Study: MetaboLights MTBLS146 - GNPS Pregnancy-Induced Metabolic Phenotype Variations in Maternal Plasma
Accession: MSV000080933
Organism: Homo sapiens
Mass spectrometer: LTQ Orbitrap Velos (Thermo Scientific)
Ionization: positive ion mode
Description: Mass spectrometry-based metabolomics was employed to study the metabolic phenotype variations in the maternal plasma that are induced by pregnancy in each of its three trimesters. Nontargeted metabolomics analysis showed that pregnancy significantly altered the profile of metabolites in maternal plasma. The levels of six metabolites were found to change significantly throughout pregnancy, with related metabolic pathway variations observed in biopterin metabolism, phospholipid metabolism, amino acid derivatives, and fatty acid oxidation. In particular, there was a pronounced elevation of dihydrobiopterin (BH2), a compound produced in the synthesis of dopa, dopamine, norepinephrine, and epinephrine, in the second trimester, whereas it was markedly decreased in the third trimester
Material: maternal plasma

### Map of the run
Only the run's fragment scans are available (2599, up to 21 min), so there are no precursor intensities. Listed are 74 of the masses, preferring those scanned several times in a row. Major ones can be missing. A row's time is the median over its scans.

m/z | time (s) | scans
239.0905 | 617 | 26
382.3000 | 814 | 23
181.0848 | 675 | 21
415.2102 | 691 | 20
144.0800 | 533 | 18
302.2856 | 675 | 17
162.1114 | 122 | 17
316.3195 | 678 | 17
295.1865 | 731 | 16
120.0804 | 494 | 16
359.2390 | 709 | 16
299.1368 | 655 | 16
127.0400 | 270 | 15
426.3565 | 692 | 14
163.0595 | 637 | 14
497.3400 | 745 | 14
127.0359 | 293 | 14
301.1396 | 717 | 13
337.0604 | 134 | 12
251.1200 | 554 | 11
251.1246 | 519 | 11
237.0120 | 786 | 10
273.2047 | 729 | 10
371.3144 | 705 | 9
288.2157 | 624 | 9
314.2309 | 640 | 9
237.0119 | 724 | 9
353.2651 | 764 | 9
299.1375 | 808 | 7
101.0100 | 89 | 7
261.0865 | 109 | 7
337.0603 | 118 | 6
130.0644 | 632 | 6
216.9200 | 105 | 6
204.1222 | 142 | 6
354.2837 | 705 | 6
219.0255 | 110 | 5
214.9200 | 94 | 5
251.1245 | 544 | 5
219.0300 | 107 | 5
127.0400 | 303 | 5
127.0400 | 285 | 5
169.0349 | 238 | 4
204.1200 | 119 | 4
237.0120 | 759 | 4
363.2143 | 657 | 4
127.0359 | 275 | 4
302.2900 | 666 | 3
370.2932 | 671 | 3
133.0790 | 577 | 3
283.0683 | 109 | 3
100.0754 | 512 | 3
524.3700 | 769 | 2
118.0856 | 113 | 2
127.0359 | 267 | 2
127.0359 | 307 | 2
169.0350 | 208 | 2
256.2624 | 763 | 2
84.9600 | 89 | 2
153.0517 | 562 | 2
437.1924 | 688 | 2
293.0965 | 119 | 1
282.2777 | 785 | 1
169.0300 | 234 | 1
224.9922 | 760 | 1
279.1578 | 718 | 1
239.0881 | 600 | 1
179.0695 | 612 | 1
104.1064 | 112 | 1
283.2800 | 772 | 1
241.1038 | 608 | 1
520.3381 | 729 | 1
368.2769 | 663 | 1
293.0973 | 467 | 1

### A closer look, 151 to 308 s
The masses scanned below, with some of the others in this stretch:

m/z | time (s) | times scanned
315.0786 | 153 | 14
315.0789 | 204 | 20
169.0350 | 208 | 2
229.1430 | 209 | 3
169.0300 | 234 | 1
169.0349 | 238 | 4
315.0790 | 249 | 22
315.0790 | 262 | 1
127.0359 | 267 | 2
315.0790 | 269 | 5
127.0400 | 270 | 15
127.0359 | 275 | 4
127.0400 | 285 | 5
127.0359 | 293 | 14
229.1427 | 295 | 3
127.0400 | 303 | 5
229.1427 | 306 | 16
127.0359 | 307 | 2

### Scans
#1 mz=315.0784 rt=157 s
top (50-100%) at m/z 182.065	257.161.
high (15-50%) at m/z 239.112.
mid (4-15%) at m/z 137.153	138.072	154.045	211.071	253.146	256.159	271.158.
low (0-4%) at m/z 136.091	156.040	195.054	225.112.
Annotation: Tentative composition C10H16N2NaO8+. This scan alone may not settle the call. Much of the strong signal is not assigned to this ion.

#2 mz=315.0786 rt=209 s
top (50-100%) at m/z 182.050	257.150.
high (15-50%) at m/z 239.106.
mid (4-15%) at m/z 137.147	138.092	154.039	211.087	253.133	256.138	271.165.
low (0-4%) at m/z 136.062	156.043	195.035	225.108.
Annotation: Tentative composition C10H16N2NaO8+. This scan alone may not settle the call. Much of the strong signal is not assigned to this ion.

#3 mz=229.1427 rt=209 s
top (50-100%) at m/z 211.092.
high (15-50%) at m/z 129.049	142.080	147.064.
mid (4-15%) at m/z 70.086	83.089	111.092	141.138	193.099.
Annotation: Tentative composition C12H21O4+. This scan alone may not settle the call. Much of the strong signal is not assigned to this ion.

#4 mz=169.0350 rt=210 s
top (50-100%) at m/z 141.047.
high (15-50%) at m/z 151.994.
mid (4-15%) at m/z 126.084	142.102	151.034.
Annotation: Tentative composition C5H5N4O3+. This scan alone may not settle the call. Much of the strong signal is not assigned to this ion.

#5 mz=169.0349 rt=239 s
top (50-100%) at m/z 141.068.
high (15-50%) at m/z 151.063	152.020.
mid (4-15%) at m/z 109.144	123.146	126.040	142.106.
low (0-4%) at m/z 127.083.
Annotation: Ion formula C5H5N4O3+; adduct and structure open. This scan alone may not settle the call. Much of the strong signal is not assigned to this ion.

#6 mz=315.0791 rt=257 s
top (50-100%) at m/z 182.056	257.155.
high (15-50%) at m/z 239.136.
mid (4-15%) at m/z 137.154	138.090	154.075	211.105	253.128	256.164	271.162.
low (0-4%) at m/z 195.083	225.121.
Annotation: Ion formula C10H16N2NaO8+; adduct and structure open. This scan alone may not settle the call. Much of the strong signal is not assigned to this ion.

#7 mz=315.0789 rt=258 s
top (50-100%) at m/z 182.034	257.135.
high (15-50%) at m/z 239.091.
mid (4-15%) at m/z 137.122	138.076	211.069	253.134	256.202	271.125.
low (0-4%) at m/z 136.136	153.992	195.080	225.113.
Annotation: Tentative composition C10H16N2NaO8+. This scan alone may not settle the call. Much of the strong signal is not assigned to this ion.

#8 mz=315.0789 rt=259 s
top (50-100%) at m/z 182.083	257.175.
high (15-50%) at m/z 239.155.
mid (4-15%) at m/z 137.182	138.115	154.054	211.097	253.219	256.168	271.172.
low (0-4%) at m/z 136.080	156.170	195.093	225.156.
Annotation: Ion formula C10H16N2NaO8+; adduct and structure open. This scan alone may not settle the call. Much of the strong signal is not assigned to this ion.

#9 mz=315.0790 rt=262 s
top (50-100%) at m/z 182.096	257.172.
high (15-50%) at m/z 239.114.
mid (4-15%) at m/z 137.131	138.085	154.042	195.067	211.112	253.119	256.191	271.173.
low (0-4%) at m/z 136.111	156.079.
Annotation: Tentative composition C10H16N2NaO8+. This scan alone may not settle the call. Much of the strong signal is not assigned to this ion.

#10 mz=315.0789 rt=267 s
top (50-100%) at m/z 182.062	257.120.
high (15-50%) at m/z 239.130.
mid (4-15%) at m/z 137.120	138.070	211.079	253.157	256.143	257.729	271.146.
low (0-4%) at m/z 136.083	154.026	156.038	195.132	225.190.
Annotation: Tentative composition C10H16N2NaO8+. This scan alone may not settle the call. Much of the strong signal is not assigned to this ion.

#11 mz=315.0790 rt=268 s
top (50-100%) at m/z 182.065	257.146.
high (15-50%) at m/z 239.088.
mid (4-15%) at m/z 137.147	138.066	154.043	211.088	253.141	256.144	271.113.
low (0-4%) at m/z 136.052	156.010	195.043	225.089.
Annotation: Tentative composition C10H16N2NaO8+. This scan alone may not settle the call. Much of the strong signal is not assigned to this ion.

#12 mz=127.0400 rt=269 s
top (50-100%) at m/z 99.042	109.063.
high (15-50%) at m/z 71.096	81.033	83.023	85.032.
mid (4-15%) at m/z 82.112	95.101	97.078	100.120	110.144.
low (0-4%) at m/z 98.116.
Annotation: Tentative composition C6H7O3+. Much of the strong signal is not assigned to this ion.

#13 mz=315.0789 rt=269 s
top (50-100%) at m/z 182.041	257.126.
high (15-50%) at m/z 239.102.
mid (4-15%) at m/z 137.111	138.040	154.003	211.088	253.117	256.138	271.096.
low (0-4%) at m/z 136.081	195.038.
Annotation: Ion formula C10H16N2NaO8+; adduct and structure open. This scan alone may not settle the call. Much of the strong signal is not assigned to this ion.

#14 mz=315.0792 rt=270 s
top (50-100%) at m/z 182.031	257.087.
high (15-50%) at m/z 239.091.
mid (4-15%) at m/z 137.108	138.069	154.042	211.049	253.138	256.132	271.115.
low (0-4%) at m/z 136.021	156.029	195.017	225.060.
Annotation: [M+Na]+ of C10H16N2O8, probably EDTA, O=C(O)CN(CCN(CC(=O)O)CC(=O)O)CC(=O)O. This scan alone may not settle the call. (p = 0.81).
Peak formulas, by exact mass: 182.031 = C4H8NO7+
Structure candidates for C10H16N2O8 [M+Na]+, most likely first: EDTA, O=C(O)CN(CCN(CC(=O)O)CC(=O)O)CC(=O)O, p=81% | other, p=19%

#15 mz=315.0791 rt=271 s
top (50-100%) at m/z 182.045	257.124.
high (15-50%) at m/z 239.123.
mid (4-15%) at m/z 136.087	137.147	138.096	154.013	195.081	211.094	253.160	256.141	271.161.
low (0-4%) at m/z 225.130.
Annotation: Ion formula C10H16N2NaO8+; adduct and structure open. This scan alone may not settle the call. Much of the strong signal is not assigned to this ion.

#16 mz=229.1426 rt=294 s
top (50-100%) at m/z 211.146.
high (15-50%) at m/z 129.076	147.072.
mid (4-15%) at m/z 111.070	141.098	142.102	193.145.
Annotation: Tentative composition C12H21O4+. This scan alone may not settle the call. Much of the strong signal is not assigned to this ion.

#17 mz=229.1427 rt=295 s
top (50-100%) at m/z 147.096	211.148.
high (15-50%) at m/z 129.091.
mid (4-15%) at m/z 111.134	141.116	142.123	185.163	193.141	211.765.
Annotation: Tentative composition C12H21O4+. This scan alone may not settle the call. Much of the strong signal is not assigned to this ion.

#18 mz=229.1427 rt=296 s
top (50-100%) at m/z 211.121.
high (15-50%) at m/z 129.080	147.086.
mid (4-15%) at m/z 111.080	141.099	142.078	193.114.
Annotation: Ion formula C12H21O4+; adduct and structure open. This scan alone may not settle the call. Much of the strong signal is not assigned to this ion.

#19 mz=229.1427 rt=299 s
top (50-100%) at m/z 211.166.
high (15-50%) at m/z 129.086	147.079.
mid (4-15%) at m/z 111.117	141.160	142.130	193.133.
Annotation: Tentative composition C12H21O4+. This scan alone may not settle the call. Much of the strong signal is not assigned to this ion.

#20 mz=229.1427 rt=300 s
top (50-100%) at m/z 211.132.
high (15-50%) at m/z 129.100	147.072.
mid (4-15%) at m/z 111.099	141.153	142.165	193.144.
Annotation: Tentative composition C12H21O4+. This scan alone may not settle the call.

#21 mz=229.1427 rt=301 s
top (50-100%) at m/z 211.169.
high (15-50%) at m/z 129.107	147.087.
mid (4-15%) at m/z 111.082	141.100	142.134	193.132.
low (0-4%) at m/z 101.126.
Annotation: Tentative composition C12H21O4+. This scan alone may not settle the call. Much of the strong signal is not assigned to this ion.

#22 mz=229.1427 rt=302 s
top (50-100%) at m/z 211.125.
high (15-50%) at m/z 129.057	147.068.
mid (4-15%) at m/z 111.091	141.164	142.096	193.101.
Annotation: Tentative composition C12H21O4+. This scan alone may not settle the call. Much of the strong signal is not assigned to this ion.

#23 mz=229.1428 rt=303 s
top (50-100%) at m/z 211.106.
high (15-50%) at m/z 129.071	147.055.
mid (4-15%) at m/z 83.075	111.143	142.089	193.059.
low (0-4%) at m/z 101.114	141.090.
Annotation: Tentative composition C12H21O4+. This scan alone may not settle the call. Much of the strong signal is not assigned to this ion.

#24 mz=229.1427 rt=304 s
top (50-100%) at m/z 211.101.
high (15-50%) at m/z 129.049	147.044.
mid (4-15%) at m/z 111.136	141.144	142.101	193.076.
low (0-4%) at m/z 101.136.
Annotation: Tentative composition C12H21O4+. This scan alone may not settle the call. Much of the strong signal is not assigned to this ion.

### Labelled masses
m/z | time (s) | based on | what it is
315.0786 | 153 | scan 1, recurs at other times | tentatively C10H16N2NaO8+ (the spectrum may be mixed) (perhaps background, or a peak's tail)
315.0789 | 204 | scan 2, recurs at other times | tentatively C10H16N2NaO8+ (the spectrum may be mixed) (perhaps background, or a peak's tail)
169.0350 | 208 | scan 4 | tentatively C5H5N4O3+ (the spectrum may be mixed)
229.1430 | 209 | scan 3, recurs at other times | tentatively C12H21O4+ (the spectrum may be mixed) (perhaps background, or a peak's tail)
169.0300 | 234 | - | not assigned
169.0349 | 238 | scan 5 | probably C5H5N4O3+ (the spectrum may be mixed)
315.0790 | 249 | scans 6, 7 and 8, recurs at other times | probably C10H16N2NaO8+ (the spectrum may be mixed) (perhaps background, or a peak's tail)
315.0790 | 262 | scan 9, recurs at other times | tentatively C10H16N2NaO8+ (the spectrum may be mixed) (perhaps background, or a peak's tail)
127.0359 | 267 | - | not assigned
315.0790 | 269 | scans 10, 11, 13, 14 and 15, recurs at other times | likely EDTA, C10H16N2O8 [M+Na]+, usually a lab contaminant (perhaps background, or a peak's tail)
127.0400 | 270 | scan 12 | tentatively C6H7O3+ (the spectrum may be mixed)
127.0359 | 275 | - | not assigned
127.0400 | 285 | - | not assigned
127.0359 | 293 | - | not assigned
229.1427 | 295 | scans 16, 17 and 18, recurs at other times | tentatively C12H21O4+ (the spectrum may be mixed) (perhaps background, or a peak's tail)
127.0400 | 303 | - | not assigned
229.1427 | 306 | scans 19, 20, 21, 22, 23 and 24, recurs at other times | tentatively C12H21O4+ (the spectrum may be mixed) (perhaps background, or a peak's tail)
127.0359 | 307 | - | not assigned